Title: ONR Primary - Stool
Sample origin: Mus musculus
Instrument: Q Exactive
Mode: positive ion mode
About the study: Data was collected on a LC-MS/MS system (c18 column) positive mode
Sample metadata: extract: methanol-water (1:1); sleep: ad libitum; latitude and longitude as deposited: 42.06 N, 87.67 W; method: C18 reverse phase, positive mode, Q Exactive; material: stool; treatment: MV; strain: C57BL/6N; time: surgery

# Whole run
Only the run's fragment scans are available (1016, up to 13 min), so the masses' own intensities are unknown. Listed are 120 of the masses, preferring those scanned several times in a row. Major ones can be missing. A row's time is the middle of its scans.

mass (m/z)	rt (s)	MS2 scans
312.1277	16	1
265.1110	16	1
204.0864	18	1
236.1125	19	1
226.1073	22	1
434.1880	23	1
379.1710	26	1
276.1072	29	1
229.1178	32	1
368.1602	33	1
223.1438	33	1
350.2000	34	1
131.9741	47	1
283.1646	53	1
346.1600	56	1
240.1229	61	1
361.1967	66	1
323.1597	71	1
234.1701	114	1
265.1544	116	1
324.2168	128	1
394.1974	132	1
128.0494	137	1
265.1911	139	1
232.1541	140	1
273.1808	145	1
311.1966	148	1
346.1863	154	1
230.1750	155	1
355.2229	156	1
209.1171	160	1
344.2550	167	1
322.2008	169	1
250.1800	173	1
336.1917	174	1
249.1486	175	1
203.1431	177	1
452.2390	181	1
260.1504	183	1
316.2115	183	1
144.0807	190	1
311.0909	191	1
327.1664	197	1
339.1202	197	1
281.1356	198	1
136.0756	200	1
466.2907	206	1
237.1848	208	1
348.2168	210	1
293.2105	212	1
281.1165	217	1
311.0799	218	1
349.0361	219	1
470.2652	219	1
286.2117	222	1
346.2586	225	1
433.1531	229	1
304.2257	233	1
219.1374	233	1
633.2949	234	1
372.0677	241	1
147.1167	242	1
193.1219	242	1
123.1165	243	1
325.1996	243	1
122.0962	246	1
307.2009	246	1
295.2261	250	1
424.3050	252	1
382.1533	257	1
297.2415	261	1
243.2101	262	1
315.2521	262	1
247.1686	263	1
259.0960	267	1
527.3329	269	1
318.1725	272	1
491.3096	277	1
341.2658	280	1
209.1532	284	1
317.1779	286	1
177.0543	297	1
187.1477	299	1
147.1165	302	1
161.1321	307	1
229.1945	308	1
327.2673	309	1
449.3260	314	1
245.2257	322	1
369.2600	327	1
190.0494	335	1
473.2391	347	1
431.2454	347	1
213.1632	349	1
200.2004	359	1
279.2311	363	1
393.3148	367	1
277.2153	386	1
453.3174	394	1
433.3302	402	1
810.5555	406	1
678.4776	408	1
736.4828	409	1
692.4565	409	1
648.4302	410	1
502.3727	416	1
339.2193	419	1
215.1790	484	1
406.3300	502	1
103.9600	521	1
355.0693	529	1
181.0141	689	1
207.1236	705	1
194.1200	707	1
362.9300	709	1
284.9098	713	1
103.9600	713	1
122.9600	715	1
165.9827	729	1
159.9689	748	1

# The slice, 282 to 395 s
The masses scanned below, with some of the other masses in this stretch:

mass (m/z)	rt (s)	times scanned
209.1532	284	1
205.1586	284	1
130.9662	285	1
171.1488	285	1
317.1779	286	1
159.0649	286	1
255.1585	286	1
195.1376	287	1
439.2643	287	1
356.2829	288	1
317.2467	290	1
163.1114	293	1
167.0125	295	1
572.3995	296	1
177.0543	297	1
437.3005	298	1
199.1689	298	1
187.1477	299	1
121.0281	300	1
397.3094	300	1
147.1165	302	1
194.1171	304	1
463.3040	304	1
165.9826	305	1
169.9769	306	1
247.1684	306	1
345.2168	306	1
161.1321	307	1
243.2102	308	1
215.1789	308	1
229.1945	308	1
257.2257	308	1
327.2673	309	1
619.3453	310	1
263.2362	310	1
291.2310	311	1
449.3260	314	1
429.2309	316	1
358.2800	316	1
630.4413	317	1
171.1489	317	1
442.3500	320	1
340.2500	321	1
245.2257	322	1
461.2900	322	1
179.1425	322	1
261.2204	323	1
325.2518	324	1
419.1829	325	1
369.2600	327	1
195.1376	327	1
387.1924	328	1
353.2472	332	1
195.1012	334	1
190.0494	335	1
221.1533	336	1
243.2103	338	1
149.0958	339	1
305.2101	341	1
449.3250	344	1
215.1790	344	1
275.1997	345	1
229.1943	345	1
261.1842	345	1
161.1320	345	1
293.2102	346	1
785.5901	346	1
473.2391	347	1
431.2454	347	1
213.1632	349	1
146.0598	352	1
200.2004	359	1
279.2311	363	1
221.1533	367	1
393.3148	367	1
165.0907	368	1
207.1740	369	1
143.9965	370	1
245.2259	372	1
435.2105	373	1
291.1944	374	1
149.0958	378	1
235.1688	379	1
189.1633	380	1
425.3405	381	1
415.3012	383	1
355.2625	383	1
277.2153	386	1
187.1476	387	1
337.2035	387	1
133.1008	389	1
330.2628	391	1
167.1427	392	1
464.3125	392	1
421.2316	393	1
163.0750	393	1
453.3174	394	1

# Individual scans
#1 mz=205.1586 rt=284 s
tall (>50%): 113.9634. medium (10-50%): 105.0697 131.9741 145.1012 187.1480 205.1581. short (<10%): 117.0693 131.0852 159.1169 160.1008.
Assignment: The ion is C14H21O+. Much of the strong signal is not assigned to this ion.

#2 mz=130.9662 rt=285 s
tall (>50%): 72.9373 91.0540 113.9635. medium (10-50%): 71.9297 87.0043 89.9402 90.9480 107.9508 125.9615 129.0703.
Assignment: Reads as inorganic or metal-containing ion. Confidence 0.80.

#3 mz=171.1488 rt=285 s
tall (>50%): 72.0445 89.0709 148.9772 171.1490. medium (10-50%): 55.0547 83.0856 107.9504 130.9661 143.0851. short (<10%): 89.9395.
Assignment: [M+H]+ of C9H18N2O; a weak lead is 3-Cyclohexyl-1,1-dimethylurea, CN(C)C(=O)NC1CCCCC1 or something close to it. Confidence 0.55.
Ranked candidates for C9H18N2O [M+H]+:
  3-Cyclohexyl-1,1-dimethylurea, CN(C)C(=O)NC1CCCCC1 0.47
  none of these 0.53
Fragment ions:
  55.0547: C4H7+
  72.0445: C3H6NO+ (C6H13N lost)
  83.0856: C6H11+ (C3H8N2O lost)
  89.0709: C3H9N2O+ (C6H10 lost)
  171.1490: C9H19N2O+ precursor

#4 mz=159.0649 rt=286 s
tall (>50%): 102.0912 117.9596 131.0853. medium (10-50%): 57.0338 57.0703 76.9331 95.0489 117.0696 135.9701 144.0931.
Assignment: Reads as inorganic or metal-containing ion. A better scan would help confirm this. Confidence 0.78.

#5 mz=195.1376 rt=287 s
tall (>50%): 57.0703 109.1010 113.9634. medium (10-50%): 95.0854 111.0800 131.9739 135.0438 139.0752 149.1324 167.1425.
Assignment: Ion C12H19O2+, likely [M+H]+ of C12H18O2; structure open. Confidence 0.73.
Fragment ions:
  57.0703: C4H9+
  95.0854: C7H11+
  109.1010: C8H13+ (C4H6O2 lost)
  111.0800: C7H11O+ (C5H8O lost)
  139.0752: C8H11O2+ (C4H8 lost)
  149.1324: C11H17+ (CH2O2 lost)
  167.1425: C11H19O+ (CO lost)

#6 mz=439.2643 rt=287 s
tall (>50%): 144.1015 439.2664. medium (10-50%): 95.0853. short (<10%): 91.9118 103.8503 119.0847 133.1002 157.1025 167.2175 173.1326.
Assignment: Small ions: 173.1326 C13H17+, 144.1015 C7H14NO2+, 119.0847 C9H11+, 95.0853 C7H11+.

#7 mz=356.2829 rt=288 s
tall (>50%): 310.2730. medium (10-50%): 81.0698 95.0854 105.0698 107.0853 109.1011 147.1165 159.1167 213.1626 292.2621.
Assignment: Small ions: 147.1165 C11H15+, 109.1011 C8H13+, 107.0853 C8H11+, 105.0698 C8H9+, 95.0854 C7H11+, 81.0698 C6H9+.

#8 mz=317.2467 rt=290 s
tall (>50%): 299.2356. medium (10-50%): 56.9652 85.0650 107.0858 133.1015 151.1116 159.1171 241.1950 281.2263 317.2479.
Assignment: Ion C21H33O2+, likely [M+H]+ of C21H32O2; structure open. Confidence 0.89. Likely class: Steroids and steroid derivatives.
Ranked candidates for C21H32O2 [M+H]+:
  5beta-pregnan-3,20-dione, CC(=O)C1CCC2C3CCC4CC(=O)CCC4(C)C3CCC12C 0.45
  CC(=O)C1CCC2C3CC=C4CCCC(O)C4(C)C3CCC12C 0.07
  CC(=O)C1CCC2C3CC=C4CC(C)(O)CCC4C3CCC12C 0.06
  CC(=O)C1CCC2C3CC=C4CCC(O)CC4(C)C3CCC12C 0.05
  none of these 0.37
Fragment ions:
  85.0650: C5H9O+
  107.0858: C8H11+
  133.1015: C10H13+
  151.1116: C10H15O+
  159.1171: C12H15+
  241.1950: C18H25+ (C3H8O2 lost)
  281.2263: C21H29+ (2 H2O lost)
  299.2356: C21H31O+ (H2O lost)
  317.2479: C21H33O2+ precursor

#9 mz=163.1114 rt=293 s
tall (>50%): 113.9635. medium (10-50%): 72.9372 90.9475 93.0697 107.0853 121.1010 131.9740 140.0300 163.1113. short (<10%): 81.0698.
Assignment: Ion formula probably C11H15O+. Much of the strong signal is not assigned to this ion.

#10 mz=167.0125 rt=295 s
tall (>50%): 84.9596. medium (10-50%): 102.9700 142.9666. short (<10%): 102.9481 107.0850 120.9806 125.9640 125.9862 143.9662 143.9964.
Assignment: Reads as inorganic or metal-containing ion. Confidence 0.80.

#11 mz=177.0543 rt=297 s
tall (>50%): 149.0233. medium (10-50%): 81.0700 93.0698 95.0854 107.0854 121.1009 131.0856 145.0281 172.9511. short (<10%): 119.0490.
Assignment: The ion is C10H9O3+. Confidence 0.96.
Ranked candidates for C10H10O4 [M+H-H2O]+:
  Monoethyl phthalate, CCOC(=O)c1ccccc1C(=O)O 0.19
  none of these 0.81
Fragment ions:
  93.0698: C7H9+ (C3O3 lost)
  119.0490: C8H7O+ (C2H2O2 lost)
  145.0281: C9H5O2+ (CH4O lost)
  149.0233: C8H5O3+ (C2H4 lost)

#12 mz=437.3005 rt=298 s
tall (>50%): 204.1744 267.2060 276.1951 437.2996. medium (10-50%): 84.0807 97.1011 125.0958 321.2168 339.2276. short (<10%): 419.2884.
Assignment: Ion formula probably C24H41N2O5+. Confidence 0.64.
Fragment ions:
  84.0807: C5H10N+
  97.1011: C7H13+
  125.0958: C8H13O+
  204.1744: C14H22N+
  267.2060: C15H27N2O2+
  276.1951: C17H26NO2+
  321.2168: C18H29N2O3+
  339.2276: C18H31N2O4+ (C6H10O lost)
  419.2884: C24H39N2O4+ (H2O lost)
  437.2996: C24H41N2O5+ precursor

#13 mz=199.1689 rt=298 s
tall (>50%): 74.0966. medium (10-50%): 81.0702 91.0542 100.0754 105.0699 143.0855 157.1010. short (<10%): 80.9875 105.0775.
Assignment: The ion is C12H23O2+. A better scan would help confirm this. Much of the strong signal is not assigned to this ion.

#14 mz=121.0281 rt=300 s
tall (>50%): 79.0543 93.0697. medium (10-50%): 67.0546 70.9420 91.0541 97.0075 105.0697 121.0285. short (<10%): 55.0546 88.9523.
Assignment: The ion is C7H5O2+. Much of the strong signal is not assigned to this ion.

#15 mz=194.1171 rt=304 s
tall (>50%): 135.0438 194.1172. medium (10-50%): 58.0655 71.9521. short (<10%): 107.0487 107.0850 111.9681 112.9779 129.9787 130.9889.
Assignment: Ion C11H16NO2+, likely [M]+ of C11H16NO2; structure open. Confidence 0.80.
Ranked candidates for C11H16NO2 [M]+:
  (4-carboxyphenyl)methyl-trimethylazanium, C[N+](C)(C)Cc1ccc(C(=O)O)cc1 0.48
  (3-carboxyphenyl)methyl-trimethylazanium, C[N+](C)(C)Cc1cccc(C(=O)O)c1 0.03
  none of these 0.49
Fragment ions:
  58.0655: C3H8N+
  107.0487: C7H7O+ (C4H9NO lost)
  135.0438: C8H7O2+ (C3H9N lost)
  194.1172: C11H16NO2+ precursor

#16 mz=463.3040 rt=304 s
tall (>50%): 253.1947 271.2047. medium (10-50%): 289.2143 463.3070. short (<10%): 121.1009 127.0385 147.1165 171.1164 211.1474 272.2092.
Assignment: Ion C27H43O6+, likely [M+H]+ of C27H42O6; structure open. Confidence 0.84.
Fragment ions:
  121.1009: C9H13+
  171.1164: C13H15+
  211.1474: C16H19+
  253.1947: C19H25+
  271.2047: C19H27O+
  463.3070: C27H43O6+ precursor

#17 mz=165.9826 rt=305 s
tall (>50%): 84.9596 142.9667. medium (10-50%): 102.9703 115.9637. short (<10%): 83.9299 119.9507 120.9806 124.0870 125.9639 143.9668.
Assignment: Reads as inorganic or metal-containing ion. Confidence 0.80.

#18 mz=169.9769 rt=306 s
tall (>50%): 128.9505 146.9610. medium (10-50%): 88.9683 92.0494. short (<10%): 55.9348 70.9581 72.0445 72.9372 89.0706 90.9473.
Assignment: Reads as inorganic or metal-containing ion. Confidence 0.80.

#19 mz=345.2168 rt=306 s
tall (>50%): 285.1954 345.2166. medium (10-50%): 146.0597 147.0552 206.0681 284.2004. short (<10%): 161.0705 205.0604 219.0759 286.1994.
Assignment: Ion C20H29N2O3+, likely [M+H]+ of C20H28N2O3; structure open. Confidence 0.86.
Fragment ions:
  146.0597: C9H8NO+
  147.0552: C8H7N2O+
  161.0705: C9H9N2O+
  205.0604: C10H9N2O3+
  206.0681: C10H10N2O3+•
  219.0759: C11H11N2O3+
  284.2004: C19H26NO+ (CH3NO2 lost)
  285.1954: C18H25N2O+ (C2H4O2 lost)
  345.2166: C20H29N2O3+ precursor

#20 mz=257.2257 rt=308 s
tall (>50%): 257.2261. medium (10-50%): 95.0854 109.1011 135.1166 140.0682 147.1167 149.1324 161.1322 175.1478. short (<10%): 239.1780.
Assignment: The ion is C19H29+. Confidence 1.00.
Fragment ions:
  95.0854: C7H11+
  109.1011: C8H13+
  135.1166: C10H15+
  147.1167: C11H15+
  149.1324: C11H17+
  161.1322: C12H17+ (C7H12 lost)
  175.1478: C13H19+ (C6H10 lost)
  257.2261: C19H29+ precursor

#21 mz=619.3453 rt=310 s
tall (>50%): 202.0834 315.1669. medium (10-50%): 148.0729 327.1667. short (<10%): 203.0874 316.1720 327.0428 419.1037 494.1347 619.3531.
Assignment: [M+Na]+ of C33H48N4O6, probably Stercobilinogen, CCC1C(=O)NC(Cc2[nH]c(Cc3[nH]c(CC4NC(=O)C(C)C4CC)c(C)c3CCC(=O)O)c(CCC(=O)O)c2C)C1C. Confidence 0.77.
Ranked candidates for C33H48N4O6 [M+Na]+:
  Stercobilinogen, CCC1C(=O)NC(Cc2[nH]c(Cc3[nH]c(CC4NC(=O)C(C)C4CC)c(C)c3CCC(=O)O)c(CCC(=O)O)c2C)C1C 0.77
  none of these 0.23
Fragment ions:
  148.0729: C7H11NNaO+
  202.0834: C10H13NNaO2+
  619.3531: C33H48N4NaO6+ precursor

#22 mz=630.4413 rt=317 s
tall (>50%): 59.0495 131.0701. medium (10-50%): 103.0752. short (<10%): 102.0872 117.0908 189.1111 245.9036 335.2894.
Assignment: Ion C30H64NO12+, likely [M+NH4]+ of C30H60O12; structure open. Confidence 0.96.
Ranked candidates for C30H60O12 [M+NH4]+:
  CC(O)COC(C)COC(C)COC(C)COC(C)COC(C)COC(C)COC(C)COC(C)COC(C)C(=O)O (in silico) 0.11
  CC(O)COC(C)COC(C)COC(C)COC(C)COC(C)COC(C)COC(C)COC(C)COCCC(=O)O 0.04
  none of these 0.85
Fragment ions:
  59.0495: C3H7O+
  103.0752: C5H11O2+
  131.0701: C6H11O3+

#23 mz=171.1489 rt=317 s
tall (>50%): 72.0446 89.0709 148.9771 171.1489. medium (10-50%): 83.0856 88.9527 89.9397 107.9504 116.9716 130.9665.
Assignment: Tentatively 3-Cyclohexyl-1,1-dimethylurea, CN(C)C(=O)NC1CCCCC1 (C9H18N2O, [M+H]+).

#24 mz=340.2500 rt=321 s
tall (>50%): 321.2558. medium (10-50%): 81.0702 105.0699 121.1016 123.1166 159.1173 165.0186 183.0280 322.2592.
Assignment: Small ions: 123.1166 C9H15+, 121.1016 C9H13+, 105.0699 C8H9+, 81.0702 C6H9+.

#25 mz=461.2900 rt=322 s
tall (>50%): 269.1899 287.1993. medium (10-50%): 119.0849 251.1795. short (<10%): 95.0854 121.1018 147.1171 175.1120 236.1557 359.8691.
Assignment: Ion C27H41O6+, likely [M+H]+ of C27H40O6; structure open. Confidence 0.84. Likely class: Steroids and steroid derivatives.
Fragment ions:
  95.0854: C7H11+
  119.0849: C9H11+
  121.1018: C9H13+
  147.1171: C11H15+
  175.1120: C12H15O+
  251.1795: C19H23+
  269.1899: C19H25O+
  287.1993: C19H27O2+

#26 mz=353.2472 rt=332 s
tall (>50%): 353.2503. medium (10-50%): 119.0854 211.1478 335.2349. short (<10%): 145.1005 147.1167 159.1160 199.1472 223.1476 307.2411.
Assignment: Neutral losses: CH2O2 to 307.2411. Small ions: 159.1160 C12H15+, 147.1167 C11H15+, 145.1005 C11H13+, 119.0854 C9H11+.

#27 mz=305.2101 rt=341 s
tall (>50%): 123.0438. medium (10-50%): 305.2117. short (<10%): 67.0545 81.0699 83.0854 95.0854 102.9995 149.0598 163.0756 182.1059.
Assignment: Ion formula probably C19H29O3+. Confidence 0.70.
Fragment ions:
  81.0699: C6H9+
  95.0854: C7H11+
  123.0438: C7H7O2+
  149.0598: C9H9O2+
  163.0756: C10H11O2+
  305.2117: C19H29O3+ precursor

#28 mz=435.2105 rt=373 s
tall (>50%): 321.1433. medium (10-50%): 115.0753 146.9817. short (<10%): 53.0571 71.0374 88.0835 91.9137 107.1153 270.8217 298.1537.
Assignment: Ion C18H37NaO8P+, likely [M+Na]+ of C18H37O8P; structure open. Confidence 0.94. Likely class: Organic phosphoric acids and derivatives.
Ranked candidates for C18H37O8P [M+Na]+:
  bis(2-butoxyethyl) 2-(4-oxobutoxy)ethyl phosphate, CCCCOCCOP(=O)(OCCOCCCC)OCCOCCCC=O 0.11
  CCCCOCCOP(=O)(OCCOCCCC)OCCOC(=O)CCC (in silico) 0.08
  CCCCOCCOP(=O)(OCCOCCCC)OCCOC(=O)C(C)C (in silico) 0.03
  none of these 0.78
Fragment ions:
  115.0753: C6H11O2+
  146.9817: C2H5NaO4P+
  321.1433: C12H27NaO6P+

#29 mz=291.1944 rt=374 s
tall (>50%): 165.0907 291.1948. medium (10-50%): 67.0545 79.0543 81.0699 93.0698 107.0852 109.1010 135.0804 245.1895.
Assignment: The ion is C18H27O3+. Confidence 0.99.
Fragment ions:
  67.0545: C5H7+
  79.0543: C6H7+
  81.0699: C6H9+
  93.0698: C7H9+
  107.0852: C8H11+
  109.1010: C8H13+
  135.0804: C9H11O+
  165.0907: C10H13O2+
  245.1895: C17H25O+ (CH2O2 lost)
  291.1948: C18H27O3+ precursor

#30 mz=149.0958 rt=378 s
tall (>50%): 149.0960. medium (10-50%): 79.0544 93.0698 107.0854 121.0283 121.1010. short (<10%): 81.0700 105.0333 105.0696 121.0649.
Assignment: The ion is C10H13O+. Confidence 1.00.
Fragment ions:
  79.0544: C6H7+ (C4H6O lost)
  81.0700: C6H9+ (C4H4O lost)
  93.0698: C7H9+ (C3H4O lost)
  105.0333: C7H5O+ (C3H8 lost)
  105.0696: C8H9+ (C2H4O lost)
  107.0854: C8H11+ (C2H2O lost)
  121.0649: C8H9O+ (C2H4 lost)
  121.1010: C9H13+ (CO lost)
  149.0960: C10H13O+ precursor

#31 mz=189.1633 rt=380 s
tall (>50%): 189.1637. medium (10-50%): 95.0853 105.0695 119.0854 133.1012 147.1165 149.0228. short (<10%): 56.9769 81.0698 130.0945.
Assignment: The ion is C14H21+. Confidence 1.00.
Fragment ions:
  81.0698: C6H9+
  95.0853: C7H11+ (C7H10 lost)
  105.0695: C8H9+ (C6H12 lost)
  119.0854: C9H11+ (C5H10 lost)
  133.1012: C10H13+ (C4H8 lost)
  147.1165: C11H15+ (C3H6 lost)
  189.1637: C14H21+ precursor

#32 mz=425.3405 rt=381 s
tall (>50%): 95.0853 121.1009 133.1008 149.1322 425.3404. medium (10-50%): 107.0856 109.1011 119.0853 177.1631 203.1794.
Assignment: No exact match. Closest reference: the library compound, CC(=CCCC(C)C1CCC2(C)C3=CCC4C(C)(C)C(=O)CCC4(C)C3CCC12C)C(=O)O ([M+H]+ 455.3520), shifted by -30.0106 (-CH2O). That gives C29H44O2 ([M+H]+). The formula is firmer than the structure.
Fragment ions:
  95.0853: C7H11+
  107.0856: C8H11+
  109.1011: C8H13+
  119.0853: C9H11+
  121.1009: C9H13+
  133.1008: C10H13+
  149.1322: C11H17+
  177.1631: C13H21+
  203.1794: C15H23+
  425.3404: C29H45O2+ precursor

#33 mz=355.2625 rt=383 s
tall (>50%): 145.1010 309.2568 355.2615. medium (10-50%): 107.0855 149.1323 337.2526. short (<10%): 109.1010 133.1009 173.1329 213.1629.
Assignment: The ion is C24H35O2+. Confidence 1.00.
Fragment ions:
  107.0855: C8H11+
  109.1010: C8H13+
  133.1009: C10H13+
  145.1010: C11H13+
  149.1323: C11H17+
  173.1329: C13H17+
  213.1629: C16H21+
  309.2568: C23H33+ (CH2O2 lost)
  337.2526: C24H33O+ (H2O lost)
  355.2615: C24H35O2+ precursor

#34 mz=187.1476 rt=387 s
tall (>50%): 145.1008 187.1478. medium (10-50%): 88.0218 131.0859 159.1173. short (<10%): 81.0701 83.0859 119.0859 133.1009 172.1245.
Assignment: The ion is C14H19+. Confidence 1.00.
Fragment ions:
  81.0701: C6H9+
  83.0859: C6H11+
  119.0859: C9H11+ (C5H8 lost)
  131.0859: C10H11+ (C4H8 lost)
  133.1009: C10H13+ (C4H6 lost)
  145.1008: C11H13+ (C3H6 lost)
  159.1173: C12H15+ (C2H4 lost)
  187.1478: C14H19+ precursor

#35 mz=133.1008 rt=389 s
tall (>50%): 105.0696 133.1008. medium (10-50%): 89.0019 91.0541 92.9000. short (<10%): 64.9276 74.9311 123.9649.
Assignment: Ion C10H13+, likely [M+H-H2O]+ of C10H14O; structure open. A better scan would help confirm this. Confidence 0.89.
Ranked candidates for C10H14O [M+H-H2O]+:
  4-tert-Butylphenol, CC(C)(C)c1ccc(O)cc1 0.12
  p-Cymen-8-ol, Cc1ccc(C(C)(C)O)cc1 0.04
  Cuminyl alcohol, CC(C)c1ccc(CO)cc1 0.03
  none of these 0.81
Fragment ions:
  91.0541: C7H7+ (C3H6 lost)
  105.0696: C8H9+ (C2H4 lost)
  133.1008: C10H13+ precursor

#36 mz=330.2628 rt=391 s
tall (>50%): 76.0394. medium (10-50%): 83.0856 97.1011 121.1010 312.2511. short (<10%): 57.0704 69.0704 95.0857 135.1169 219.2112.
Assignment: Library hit: 3-hydroxyhexadecanoyl glycine; C18H35NO4; [M+H]+; C(CCCCCCCCCC)CCC(O)CC(=O)NCC(=O)O. The spectrum does not place double bonds or branches. Class: Organic acids and derivatives / Carboxylic acids and derivatives.
Fragment ions:
  57.0704: C4H9+
  69.0704: C5H9+
  76.0394: C2H6NO2+
  83.0856: C6H11+
  95.0857: C7H11+
  97.1011: C7H13+
  121.1010: C9H13+
  135.1169: C10H15+
  219.2112: C16H27+

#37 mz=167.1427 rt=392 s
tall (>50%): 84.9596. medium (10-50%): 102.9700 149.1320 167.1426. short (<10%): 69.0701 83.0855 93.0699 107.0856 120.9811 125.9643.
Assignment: The ion is C11H19O+. Much of the strong signal is not assigned to this ion.

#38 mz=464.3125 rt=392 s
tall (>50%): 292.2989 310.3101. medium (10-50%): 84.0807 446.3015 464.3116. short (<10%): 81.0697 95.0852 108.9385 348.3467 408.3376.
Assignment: [M+H]+ of LPE O-18:2, C23H46NO6P. Confidence 0.93.
Fragment ions:
  81.0697: C6H9+
  84.0807: C5H10N+
  95.0852: C7H11+
  292.2989: C20H38N+
  310.3101: C20H40NO+
  446.3015: C23H45NO5P+ (H2O lost)
  464.3116: C23H47NO6P+ precursor

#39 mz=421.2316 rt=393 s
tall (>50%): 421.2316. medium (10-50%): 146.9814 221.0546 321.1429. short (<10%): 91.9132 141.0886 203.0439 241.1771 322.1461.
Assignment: Ion C18H39NaO7P+, likely [M+Na]+ of C18H39O7P; structure open. Confidence 1.00. Likely class: Organic phosphoric acids and derivatives.
Ranked candidates for C18H39O7P [M+Na]+:
  Tri(butoxyethyl)phosphate, CCCCOCCOP(=O)(OCCOCCCC)OCCOCCCC 0.17
  none of these 0.83
Fragment ions:
  141.0886: C6H14NaO2+
  146.9814: C2H5NaO4P+
  203.0439: C6H13NaO4P+
  221.0546: C6H15NaO5P+
  321.1429: C12H27NaO6P+
  421.2316: C18H39NaO7P+ precursor

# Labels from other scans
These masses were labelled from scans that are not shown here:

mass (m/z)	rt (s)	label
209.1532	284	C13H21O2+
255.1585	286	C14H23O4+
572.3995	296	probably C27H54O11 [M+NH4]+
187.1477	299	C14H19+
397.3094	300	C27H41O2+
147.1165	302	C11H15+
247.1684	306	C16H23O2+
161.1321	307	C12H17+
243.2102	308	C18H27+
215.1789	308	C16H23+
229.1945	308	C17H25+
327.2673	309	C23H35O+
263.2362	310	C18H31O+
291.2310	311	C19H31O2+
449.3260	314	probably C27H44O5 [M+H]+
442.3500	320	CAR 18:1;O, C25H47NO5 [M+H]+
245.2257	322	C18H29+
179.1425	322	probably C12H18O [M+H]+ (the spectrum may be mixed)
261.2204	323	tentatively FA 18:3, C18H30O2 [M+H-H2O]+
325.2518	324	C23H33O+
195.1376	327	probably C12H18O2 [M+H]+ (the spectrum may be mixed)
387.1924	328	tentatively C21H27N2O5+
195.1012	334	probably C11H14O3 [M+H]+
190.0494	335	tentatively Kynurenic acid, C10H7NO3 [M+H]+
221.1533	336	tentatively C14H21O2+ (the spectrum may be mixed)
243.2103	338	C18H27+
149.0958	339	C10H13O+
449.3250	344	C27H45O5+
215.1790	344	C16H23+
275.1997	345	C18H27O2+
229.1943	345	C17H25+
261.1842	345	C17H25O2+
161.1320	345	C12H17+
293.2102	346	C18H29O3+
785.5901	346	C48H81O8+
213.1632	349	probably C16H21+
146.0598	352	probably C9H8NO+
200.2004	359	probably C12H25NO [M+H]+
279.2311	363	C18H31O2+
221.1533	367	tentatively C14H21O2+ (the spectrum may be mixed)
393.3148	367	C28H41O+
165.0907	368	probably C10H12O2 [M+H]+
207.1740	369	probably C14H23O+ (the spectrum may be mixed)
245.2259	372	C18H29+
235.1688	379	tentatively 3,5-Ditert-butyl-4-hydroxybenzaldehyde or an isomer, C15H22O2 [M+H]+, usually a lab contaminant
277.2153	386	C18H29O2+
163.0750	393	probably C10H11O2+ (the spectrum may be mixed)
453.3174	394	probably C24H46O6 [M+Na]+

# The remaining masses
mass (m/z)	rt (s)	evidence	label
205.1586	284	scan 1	probably C14H21O+ (the spectrum may be mixed)
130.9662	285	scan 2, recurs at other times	probably an inorganic or metal-containing ion (perhaps background, or a peak's tail)
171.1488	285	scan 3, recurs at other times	tentatively 3-Cyclohexyl-1,1-dimethylurea or an isomer, C9H18N2O [M+H]+ (perhaps background, or a peak's tail)
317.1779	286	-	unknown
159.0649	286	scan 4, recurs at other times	probably an inorganic or metal-containing ion (perhaps background, or a peak's tail)
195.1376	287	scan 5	probably C12H18O2 [M+H]+
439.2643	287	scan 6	unknown
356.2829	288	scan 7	unknown
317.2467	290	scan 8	probably C21H32O2 [M+H]+
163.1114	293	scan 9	tentatively C11H15O+ (the spectrum may be mixed)
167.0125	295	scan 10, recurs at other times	probably an inorganic or metal-containing ion (perhaps background, or a peak's tail)
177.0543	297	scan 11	C10H9O3+
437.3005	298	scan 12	tentatively C24H41N2O5+
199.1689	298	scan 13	probably C12H23O2+ (the spectrum may be mixed)
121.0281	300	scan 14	probably C7H5O2+ (the spectrum may be mixed)
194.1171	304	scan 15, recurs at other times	probably C11H16NO2 [M]+ (perhaps background, or a peak's tail)
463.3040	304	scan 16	probably C27H42O6 [M+H]+
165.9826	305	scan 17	probably an inorganic or metal-containing ion
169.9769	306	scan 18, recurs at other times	probably an inorganic or metal-containing ion (perhaps background, or a peak's tail)
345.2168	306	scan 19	probably C20H28N2O3 [M+H]+
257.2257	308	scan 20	C19H29+
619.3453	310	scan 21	likely Stercobilinogen, C33H48N4O6 [M+Na]+
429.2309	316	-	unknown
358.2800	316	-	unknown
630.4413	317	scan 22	probably C30H60O12 [M+NH4]+
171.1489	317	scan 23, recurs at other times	tentatively 3-Cyclohexyl-1,1-dimethylurea, C9H18N2O [M+H]+ (perhaps background, or a peak's tail)
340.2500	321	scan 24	unknown
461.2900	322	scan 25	probably C27H40O6 [M+H]+
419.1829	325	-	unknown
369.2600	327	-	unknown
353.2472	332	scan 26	unknown
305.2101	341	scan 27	tentatively C19H29O3+
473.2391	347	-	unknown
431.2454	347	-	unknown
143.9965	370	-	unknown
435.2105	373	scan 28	probably C18H37O8P [M+Na]+
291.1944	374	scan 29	C18H27O3+
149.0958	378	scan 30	C10H13O+
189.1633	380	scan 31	C14H21+
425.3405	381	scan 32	probably C29H44O2 [M+H]+
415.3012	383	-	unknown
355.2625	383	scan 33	C24H35O2+
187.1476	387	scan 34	C14H19+
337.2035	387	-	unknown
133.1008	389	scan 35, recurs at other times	probably C10H14O [M+H-H2O]+ (perhaps background, or a peak's tail)
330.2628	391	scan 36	putatively 3-hydroxyhexadecanoyl glycine or an isomer, C18H35NO4 [M+H]+
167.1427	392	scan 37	probably C11H19O+ (the spectrum may be mixed)
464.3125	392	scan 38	LPE O-18:2, C23H46NO6P [M+H]+
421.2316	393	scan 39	probably C18H39O7P [M+Na]+